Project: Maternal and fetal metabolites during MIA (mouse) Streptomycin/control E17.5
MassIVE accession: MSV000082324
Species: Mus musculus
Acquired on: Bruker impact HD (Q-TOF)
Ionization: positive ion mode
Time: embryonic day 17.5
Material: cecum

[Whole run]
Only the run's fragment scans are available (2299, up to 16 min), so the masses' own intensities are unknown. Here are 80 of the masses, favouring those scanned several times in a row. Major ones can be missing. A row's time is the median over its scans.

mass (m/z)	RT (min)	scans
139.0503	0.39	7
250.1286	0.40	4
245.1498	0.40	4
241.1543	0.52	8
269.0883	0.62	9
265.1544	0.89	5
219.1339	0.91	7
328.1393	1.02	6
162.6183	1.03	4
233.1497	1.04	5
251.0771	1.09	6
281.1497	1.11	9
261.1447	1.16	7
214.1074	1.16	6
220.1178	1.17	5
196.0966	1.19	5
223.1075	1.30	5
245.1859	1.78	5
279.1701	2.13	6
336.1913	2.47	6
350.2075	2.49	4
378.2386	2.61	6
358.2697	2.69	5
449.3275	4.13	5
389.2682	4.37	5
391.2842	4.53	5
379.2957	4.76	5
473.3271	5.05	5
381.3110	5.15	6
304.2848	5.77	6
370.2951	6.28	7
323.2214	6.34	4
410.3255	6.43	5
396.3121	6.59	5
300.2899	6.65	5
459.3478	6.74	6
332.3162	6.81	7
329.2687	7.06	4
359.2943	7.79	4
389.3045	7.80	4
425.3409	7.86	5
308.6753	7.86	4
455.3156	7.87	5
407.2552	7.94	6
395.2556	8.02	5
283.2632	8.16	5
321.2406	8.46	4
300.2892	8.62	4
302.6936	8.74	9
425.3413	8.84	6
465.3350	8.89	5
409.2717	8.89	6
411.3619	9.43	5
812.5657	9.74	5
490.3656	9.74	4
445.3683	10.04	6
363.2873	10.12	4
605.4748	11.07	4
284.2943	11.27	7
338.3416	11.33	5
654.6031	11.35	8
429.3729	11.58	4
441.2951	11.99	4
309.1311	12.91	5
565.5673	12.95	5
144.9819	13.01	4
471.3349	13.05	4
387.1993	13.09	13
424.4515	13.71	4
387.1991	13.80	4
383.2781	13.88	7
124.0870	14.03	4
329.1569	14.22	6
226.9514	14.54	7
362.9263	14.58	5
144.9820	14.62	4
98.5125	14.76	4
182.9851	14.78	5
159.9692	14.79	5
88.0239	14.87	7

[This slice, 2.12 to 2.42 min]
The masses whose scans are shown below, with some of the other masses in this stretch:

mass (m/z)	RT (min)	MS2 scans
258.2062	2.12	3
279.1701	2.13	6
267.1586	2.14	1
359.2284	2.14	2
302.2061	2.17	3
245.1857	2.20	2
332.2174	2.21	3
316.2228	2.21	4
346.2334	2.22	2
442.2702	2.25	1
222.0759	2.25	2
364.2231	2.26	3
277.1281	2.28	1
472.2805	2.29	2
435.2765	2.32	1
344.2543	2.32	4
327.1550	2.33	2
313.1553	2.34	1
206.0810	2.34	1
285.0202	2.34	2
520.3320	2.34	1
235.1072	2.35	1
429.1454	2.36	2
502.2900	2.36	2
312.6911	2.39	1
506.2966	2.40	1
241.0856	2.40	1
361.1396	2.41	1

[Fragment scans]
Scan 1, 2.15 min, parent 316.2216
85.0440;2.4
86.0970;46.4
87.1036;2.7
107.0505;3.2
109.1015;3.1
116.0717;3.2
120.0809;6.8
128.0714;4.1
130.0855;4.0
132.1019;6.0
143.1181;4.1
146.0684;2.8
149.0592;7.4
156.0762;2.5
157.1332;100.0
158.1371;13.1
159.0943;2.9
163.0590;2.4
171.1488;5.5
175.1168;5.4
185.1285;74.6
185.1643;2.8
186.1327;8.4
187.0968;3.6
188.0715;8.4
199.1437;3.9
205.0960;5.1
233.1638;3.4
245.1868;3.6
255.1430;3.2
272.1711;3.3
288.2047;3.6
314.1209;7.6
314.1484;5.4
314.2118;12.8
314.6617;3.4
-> Ion C15H30N3O4+, likely [M+H]+ of C15H29N3O4; structure open.
Possible structures for C15H29N3O4 [M+H]+ (probability): 6% Ala-Leu-Leu, CC(C)CC(NC(=O)C(CC(C)C)NC(=O)C(C)N)C(=O)O; 4% Ala-Ile-Ile, CCC(C)C(NC(=O)C(NC(=O)C(C)N)C(C)CC)C(=O)O; 3% Ala-Leu-Ile, CCC(C)C(NC(=O)C(CC(C)C)NC(=O)C(C)N)C(=O)O; 3% Ala-Ile-Leu, CCC(C)C(NC(=O)C(C)N)C(=O)NC(CC(C)C)C(=O)O; 84% none of these
Peak assignments: 86.0970 C5H12N+; 120.0809 C8H10N+; 128.0714 C6H10NO2+ loss of C9H20N2O2; 132.1019 C6H14NO2+ loss of C9H16N2O2; 143.1181 C7H15N2O+ loss of C8H15NO3; 149.0592 C9H9O2+; 157.1332 C8H17N2O+ loss of C7H13NO3; 171.1488 C9H19N2O+ loss of C6H11NO3; 185.1285 C9H17N2O2+ loss of C6H13NO2

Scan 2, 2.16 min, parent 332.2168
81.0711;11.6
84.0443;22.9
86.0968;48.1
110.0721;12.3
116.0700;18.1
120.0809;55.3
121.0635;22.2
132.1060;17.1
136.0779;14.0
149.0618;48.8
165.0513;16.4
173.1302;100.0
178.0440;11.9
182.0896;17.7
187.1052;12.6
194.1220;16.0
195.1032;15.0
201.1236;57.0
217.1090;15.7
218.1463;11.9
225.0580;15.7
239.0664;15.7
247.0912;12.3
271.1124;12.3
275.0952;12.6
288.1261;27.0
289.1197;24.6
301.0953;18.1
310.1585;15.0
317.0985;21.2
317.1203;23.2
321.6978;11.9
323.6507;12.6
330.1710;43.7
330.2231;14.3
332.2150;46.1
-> Composition C15H30N3O5+; not identified further. This scan alone may not settle the call. Some main peaks are unassigned, so the spectrum may be mixed.

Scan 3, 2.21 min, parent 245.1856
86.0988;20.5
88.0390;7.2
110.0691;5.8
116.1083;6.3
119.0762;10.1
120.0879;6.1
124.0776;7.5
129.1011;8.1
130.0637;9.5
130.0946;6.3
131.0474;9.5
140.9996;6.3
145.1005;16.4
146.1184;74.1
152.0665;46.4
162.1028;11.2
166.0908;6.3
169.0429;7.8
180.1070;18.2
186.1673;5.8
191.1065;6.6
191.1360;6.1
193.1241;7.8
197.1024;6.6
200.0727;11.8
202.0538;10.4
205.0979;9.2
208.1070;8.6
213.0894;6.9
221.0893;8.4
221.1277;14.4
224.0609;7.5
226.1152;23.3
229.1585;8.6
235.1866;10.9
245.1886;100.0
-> By mass alone: 146.1184 C7H16NO2+, 116.1083 C6H14NO+, 88.0390 C3H6NO2+.

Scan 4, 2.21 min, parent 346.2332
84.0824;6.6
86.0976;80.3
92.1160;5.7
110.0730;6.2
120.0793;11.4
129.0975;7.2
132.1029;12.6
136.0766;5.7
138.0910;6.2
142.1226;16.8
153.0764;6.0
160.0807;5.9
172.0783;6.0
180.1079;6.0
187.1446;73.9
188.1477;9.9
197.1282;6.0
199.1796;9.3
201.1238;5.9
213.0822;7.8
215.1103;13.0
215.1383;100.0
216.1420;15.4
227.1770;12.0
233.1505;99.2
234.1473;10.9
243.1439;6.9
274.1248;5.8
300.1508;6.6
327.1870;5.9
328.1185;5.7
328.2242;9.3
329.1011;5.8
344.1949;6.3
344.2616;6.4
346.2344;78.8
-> [M+H]+ of C16H31N3O5; a weak lead is Ile-Thr-Leu, CCC(C)C(N)C(=O)NC(C(=O)NC(CC(C)C)C(=O)O)C(C)O or something close to it.
Peak assignments: 86.0976 C5H12N+; 132.1029 C6H14NO2+; 136.0766 C8H10NO+; 138.0910 C8H12NO+; 142.1226 C8H16NO+; 153.0764 C5H13O5+ loss of C11H19N3; 187.1446 C9H19N2O2+ loss of C7H13NO3; 197.1282 C10H17N2O2+ loss of C6H15NO3; 199.1796 C11H23N2O+ loss of C5H9NO4; 201.1238 C9H17N2O3+ loss of C7H15NO2; 215.1383 C10H19N2O3+ loss of C6H13NO2; 227.1770 C12H23N2O2+ loss of C4H9NO3; 233.1505 C10H21N2O4+ loss of C6H11NO; 234.1473 C14H20NO2+; 328.2242 C16H30N3O4+ loss of H2O; 346.2344 C16H32N3O5+ precursor

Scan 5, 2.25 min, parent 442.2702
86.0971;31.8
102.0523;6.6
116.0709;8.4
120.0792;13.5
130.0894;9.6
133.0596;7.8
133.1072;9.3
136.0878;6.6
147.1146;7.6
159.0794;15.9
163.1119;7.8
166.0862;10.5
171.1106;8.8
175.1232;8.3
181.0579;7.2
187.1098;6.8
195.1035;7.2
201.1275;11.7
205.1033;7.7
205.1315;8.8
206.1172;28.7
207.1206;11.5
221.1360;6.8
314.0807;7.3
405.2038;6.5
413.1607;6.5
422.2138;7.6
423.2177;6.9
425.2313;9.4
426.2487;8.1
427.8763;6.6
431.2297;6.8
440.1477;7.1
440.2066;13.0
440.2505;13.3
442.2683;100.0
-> Ion C25H36N3O4+, likely [M+H]+ of C25H35N3O4; structure open. Likely class: Phenols. This scan alone may not settle the call.
Possible structures for C25H35N3O4 [M+H]+ (probability): 10% NCCCCN(CCCNC(=O)CCc1ccc(O)cc1)C(=O)CCc1ccc(O)cc1 (in silico); 4% O=C(CCc1ccc(O)cc1)NCCCCNCCCNC(=O)CCc1ccc(O)cc1 (in silico); 86% none of these
Peak assignments: 86.0971 C5H12N+; 116.0709 C5H10NO2+; 133.0596 C4H9N2O3+; 136.0878 C7H10N3+; 163.1119 C11H15O+; 166.0862 C9H12NO2+; 175.1232 C11H15N2+; 201.1275 C14H17O+; 206.1172 C12H16NO2+; 442.2683 C25H36N3O4+ precursor

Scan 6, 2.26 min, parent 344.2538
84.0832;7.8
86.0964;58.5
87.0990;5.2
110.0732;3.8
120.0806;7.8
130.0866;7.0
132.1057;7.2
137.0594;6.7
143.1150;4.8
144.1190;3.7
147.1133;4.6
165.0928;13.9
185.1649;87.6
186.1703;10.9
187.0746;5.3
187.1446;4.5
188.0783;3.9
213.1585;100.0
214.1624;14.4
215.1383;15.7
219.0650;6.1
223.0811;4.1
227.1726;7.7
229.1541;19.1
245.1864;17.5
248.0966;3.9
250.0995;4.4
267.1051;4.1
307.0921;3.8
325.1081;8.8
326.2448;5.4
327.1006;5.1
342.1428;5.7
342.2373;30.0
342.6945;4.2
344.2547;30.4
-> Ion C17H34N3O4+, likely [M+H]+ of C17H33N3O4; structure open. Likely class: Polypeptides.
Peak assignments: 86.0964 C5H12N+; 120.0806 C8H10N+; 130.0866 C6H12NO2+; 137.0594 C8H9O2+; 147.1133 C6H15N2O2+ loss of C11H19NO2; 185.1649 C10H21N2O+ loss of C7H13NO3; 187.0746 C12H11O2+; 187.1446 C9H19N2O2+ loss of C8H15NO2; 213.1585 C11H21N2O2+ loss of C6H13NO2; 215.1383 C10H19N2O3+ loss of C7H15NO; 229.1541 C11H21N2O3+ loss of C6H13NO; 245.1864 C12H25N2O3+ loss of C5H9NO; 326.2448 C17H32N3O3+ loss of H2O; 344.2547 C17H34N3O4+ precursor

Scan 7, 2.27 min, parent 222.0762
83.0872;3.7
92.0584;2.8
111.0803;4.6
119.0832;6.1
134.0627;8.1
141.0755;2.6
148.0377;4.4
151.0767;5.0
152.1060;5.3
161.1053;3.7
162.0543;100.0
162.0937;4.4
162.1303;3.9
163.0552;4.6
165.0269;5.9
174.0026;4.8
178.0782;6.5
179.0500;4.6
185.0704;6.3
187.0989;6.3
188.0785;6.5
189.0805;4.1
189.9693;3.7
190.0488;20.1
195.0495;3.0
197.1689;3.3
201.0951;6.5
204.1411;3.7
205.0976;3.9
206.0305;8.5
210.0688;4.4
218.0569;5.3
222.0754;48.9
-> Ion C11H12NO4+, likely [M+H]+ of C11H11NO4; structure open.
Peak assignments: 151.0767 C9H11O2+ loss of C2HNO2; 162.0543 C9H8NO2+ loss of C2H4O2; 190.0488 C10H8NO3+ loss of CH4O; 222.0754 C11H12NO4+ precursor

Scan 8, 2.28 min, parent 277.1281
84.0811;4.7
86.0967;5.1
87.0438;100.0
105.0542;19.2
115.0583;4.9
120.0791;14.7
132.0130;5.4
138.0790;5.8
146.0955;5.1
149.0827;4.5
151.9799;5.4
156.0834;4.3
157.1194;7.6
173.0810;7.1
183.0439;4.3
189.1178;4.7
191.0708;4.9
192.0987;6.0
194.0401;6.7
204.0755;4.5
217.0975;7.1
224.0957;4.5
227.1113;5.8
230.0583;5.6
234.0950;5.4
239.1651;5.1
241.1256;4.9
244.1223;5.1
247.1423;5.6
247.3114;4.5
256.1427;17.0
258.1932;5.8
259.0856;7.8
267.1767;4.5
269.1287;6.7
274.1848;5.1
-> By mass alone: 105.0542 C4H9O3+, 87.0438 C4H7O2+, 86.0967 C5H12N+. Tentative formulas, best first: C12H21O7+ 0.37.

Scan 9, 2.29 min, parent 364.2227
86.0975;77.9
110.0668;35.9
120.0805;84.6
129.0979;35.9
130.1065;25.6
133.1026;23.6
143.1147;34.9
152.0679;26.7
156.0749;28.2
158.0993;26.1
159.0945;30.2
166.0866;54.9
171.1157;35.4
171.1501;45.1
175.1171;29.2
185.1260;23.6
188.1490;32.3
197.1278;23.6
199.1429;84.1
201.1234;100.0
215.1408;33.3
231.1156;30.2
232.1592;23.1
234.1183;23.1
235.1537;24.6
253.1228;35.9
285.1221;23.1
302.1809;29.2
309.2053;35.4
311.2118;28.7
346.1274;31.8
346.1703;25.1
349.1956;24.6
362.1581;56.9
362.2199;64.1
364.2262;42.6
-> Ion C19H30N3O4+, likely [M+H]+ of C19H29N3O4; structure open. Likely class: Polypeptides. This scan alone may not settle the call.
Possible structures for C19H29N3O4 [M+H]+ (probability): 25% Val-Val-Phe, CC(C)C(N)C(=O)NC(C(=O)NC(Cc1ccccc1)C(=O)O)C(C)C; 75% none of these
Peak assignments: 86.0975 C5H12N+; 120.0805 C8H10N+; 152.0679 C3H10N3O4+; 166.0866 C9H12NO2+ loss of C10H18N2O2; 171.1157 C13H15+ loss of C6H15N3O4; 171.1501 C9H19N2O+ loss of C10H11NO3; 197.1278 C10H17N2O2+ loss of C9H13NO2; 199.1429 C10H19N2O2+ loss of C9H11NO2; 201.1234 C9H17N2O3+ loss of C10H13NO; 215.1408 C10H19N2O3+ loss of C9H11NO; 231.1156 C18H15+; 253.1228 C17H17O2+; 309.2053 C18H29O4+ loss of CHN3; 364.2262 C19H30N3O4+ precursor

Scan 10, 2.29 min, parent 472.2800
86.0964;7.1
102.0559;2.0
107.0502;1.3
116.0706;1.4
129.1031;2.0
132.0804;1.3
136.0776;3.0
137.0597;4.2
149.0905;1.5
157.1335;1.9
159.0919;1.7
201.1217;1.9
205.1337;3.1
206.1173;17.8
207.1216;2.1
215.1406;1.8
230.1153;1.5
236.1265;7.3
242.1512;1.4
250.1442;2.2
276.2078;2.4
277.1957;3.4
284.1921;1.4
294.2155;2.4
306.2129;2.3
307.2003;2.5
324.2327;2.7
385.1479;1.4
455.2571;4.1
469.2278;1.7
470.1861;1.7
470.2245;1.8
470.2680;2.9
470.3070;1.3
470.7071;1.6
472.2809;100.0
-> Tentative formulas, best first: C26H38N3O5+ 0.69. Under C26H38N3O5+: fragments: 455.2571 C26H35N2O5+, 324.2327 C22H30NO+, 307.2003 C17H27N2O3+, 277.1957 C21H25+, 276.2078 C16H26N3O+, 250.1442 C14H20NO3+, 236.1265 C13H18NO3+, 215.1406 C10H19N2O3+, 206.1173 C12H16NO2+, 205.1337 C12H17N2O+, 159.0919 C10H11N2+, 157.1335 C8H17N2O+, 137.0597 C8H9O2+, 132.0804 C9H10N+, 129.1031 C6H13N2O+, 116.0706 C5H10NO2+, 107.0502 C7H7O+, 102.0559 C4H8NO2+, 86.0964 C5H12N+.

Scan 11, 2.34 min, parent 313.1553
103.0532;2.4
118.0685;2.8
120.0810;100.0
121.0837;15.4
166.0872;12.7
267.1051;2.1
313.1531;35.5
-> Likely Phe-Phe, NC(Cc1ccccc1)C(=O)NC(Cc1ccccc1)C(=O)O or a close isomer (C18H20N2O3, [M+H]+).
Peak assignments: 120.0810 C8H10N+ loss of C10H11NO3; 166.0872 C9H12NO2+ loss of C9H9NO; 313.1531 C18H21N2O3+ precursor

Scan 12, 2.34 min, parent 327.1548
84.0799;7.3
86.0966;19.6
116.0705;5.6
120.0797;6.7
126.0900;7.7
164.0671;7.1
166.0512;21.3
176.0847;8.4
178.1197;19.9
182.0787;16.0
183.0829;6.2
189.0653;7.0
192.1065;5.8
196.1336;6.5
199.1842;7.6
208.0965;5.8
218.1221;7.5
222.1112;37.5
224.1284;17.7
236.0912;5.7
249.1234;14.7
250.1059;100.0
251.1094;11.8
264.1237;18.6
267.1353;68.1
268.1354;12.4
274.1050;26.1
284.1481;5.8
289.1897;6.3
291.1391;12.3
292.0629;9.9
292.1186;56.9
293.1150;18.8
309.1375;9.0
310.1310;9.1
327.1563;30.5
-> Tentative composition C15H23N2O6+.
Peak assignments: 84.0799 C5H10N+; 86.0966 C5H12N+; 116.0705 C5H10NO2+; 120.0797 C8H10N+; 166.0512 C8H8NO3+ loss of C7H15NO3; 196.1336 C11H18NO2+ loss of C4H5NO4; 208.0965 C11H14NO3+ loss of C4H9NO3; 222.1112 C12H16NO3+ loss of C3H7NO3; 224.1284 C12H18NO3+ loss of C3H5NO3; 236.0912 C12H14NO4+ loss of C3H9NO2; 249.1234 C13H17N2O3+ loss of C2H6O3; 250.1059 C13H16NO4+ loss of C2H7NO2; 264.1237 C14H18NO4+ loss of CH5NO2; 267.1353 C13H19N2O4+ loss of C2H4O2; 284.1481 C14H22NO5+ loss of HNCO; 292.1186 C15H18NO5+ loss of H2O + NH3; 293.1150 C14H17N2O5+; 310.1310 C15H20NO6+ loss of NH3; 327.1563 C15H23N2O6+ precursor

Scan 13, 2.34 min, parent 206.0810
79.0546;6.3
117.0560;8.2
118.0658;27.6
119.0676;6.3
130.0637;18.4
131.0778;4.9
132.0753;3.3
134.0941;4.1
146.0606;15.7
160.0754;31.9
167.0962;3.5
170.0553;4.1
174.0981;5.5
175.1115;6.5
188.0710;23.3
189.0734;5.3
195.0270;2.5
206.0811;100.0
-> Level 3: C11H11NO3 | [M+H]+ | Indolelactic acid or isomer | O=C(O)C(O)Cc1c[nH]c2ccccc12.
Peak assignments: 118.0658 C8H8N+ loss of C3H4O3; 146.0606 C9H8NO+ loss of C2H4O2; 160.0754 C10H10NO+ loss of CH2O2; 188.0710 C11H10NO2+ loss of H2O; 206.0811 C11H12NO3+ precursor

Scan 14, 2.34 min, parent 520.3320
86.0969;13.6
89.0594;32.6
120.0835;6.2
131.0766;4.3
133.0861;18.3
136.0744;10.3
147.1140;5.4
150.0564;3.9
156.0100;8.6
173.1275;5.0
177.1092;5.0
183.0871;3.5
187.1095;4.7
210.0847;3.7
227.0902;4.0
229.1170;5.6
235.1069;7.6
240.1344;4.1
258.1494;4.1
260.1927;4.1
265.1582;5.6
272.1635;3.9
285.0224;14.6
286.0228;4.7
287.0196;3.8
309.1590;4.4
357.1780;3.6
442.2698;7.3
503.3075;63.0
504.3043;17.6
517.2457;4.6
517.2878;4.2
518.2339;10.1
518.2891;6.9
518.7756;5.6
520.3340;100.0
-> Composition C22H50NO12+; not identified further. This scan alone may not settle the call.
Peak assignments: 89.0594 C4H9O2+; 133.0861 C6H13O3+; 183.0871 C6H15O6+; 227.0902 C11H15O5+; 258.1494 C16H20NO2+; 265.1582 C19H21O+; 272.1635 C17H22NO2+; 503.3075 C22H47O12+ loss of NH3; 504.3043 C21H46NO12+ loss of CH4; 520.3340 C22H50NO12+ precursor

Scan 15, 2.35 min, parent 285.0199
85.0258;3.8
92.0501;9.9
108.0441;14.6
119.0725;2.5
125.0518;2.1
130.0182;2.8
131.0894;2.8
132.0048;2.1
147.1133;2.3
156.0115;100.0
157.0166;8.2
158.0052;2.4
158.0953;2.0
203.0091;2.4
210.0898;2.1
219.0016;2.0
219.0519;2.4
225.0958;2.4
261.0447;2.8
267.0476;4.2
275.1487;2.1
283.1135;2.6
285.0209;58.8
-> [M+H]+ of C10H9ClN4O2S; best candidate, uncertain: Sulfachloropyridazine, Nc1ccc(S(=O)(=O)Nc2ccc(Cl)nn2)cc1. Likely class: Benzene and substituted derivatives.
Possible structures for C10H9ClN4O2S [M+H]+ (probability): 58% Sulfachloropyridazine, Nc1ccc(S(=O)(=O)Nc2ccc(Cl)nn2)cc1; 4% Sulfaclozine, Nc1ccc(S(=O)(=O)Nc2cncc(Cl)n2)cc1; 38% none of these
Peak assignments: 92.0501 C6H6N+ loss of C4H4ClN3O2S; 108.0441 C6H6NO+ loss of C4H4ClN3OS; 156.0115 C6H6NO2S+ loss of C4H4ClN3; 285.0209 C10H10ClN4O2S+ precursor

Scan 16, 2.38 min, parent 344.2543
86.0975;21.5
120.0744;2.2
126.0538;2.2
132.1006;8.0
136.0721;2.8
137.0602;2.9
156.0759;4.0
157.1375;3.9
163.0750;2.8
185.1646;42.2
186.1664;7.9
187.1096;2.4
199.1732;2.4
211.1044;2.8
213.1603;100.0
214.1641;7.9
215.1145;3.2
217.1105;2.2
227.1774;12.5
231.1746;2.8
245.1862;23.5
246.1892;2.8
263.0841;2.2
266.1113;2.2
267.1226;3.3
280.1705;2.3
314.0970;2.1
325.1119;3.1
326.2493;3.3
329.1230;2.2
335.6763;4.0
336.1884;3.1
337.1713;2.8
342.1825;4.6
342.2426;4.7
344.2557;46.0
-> [M+H]+ of C17H33N3O4; a weak lead is Ile-Val-Leu, CCC(C)C(N)C(=O)NC(C(=O)NC(CC(C)C)C(=O)O)C(C)C or something close to it.
Peak assignments: 86.0975 C5H12N+; 132.1006 C6H14NO2+; 156.0759 C6H10N3O2+ loss of C11H24O2; 185.1646 C10H21N2O+ loss of C7H13NO3; 213.1603 C11H21N2O2+ loss of C6H13NO2; 227.1774 C12H23N2O2+ loss of C5H11NO2; 245.1862 C12H25N2O3+ loss of C5H9NO; 344.2557 C17H34N3O4+ precursor

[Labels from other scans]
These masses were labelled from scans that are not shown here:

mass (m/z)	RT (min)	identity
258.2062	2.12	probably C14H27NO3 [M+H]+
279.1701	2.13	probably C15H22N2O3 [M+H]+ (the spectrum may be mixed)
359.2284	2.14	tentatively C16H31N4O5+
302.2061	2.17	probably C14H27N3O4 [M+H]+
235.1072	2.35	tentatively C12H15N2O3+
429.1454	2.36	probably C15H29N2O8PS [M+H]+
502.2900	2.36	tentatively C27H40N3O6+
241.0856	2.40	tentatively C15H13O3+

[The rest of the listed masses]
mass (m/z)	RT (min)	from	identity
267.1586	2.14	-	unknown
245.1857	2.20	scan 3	unknown
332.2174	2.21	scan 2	probably C15H30N3O5+ (the spectrum may be mixed)
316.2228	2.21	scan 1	probably C15H29N3O4 [M+H]+
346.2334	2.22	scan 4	tentatively Ile-Thr-Leu or an isomer, C16H31N3O5 [M+H]+
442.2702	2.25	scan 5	probably C25H35N3O4 [M+H]+
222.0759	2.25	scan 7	probably C11H11NO4 [M+H]+
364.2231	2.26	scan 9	probably C19H29N3O4 [M+H]+
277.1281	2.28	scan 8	unknown
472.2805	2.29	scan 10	unknown
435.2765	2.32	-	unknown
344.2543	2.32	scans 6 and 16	tentatively Ile-Val-Leu or an isomer, C17H33N3O4 [M+H]+
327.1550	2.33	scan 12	tentatively C15H23N2O6+
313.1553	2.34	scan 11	likely Phe-Phe or an isomer, C18H20N2O3 [M+H]+
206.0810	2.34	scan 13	tentatively Indolelactic acid or an isomer, C11H11NO3 [M+H]+
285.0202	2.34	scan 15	tentatively Sulfachloropyridazine, C10H9ClN4O2S [M+H]+, often an added standard
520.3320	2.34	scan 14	probably C22H50NO12+
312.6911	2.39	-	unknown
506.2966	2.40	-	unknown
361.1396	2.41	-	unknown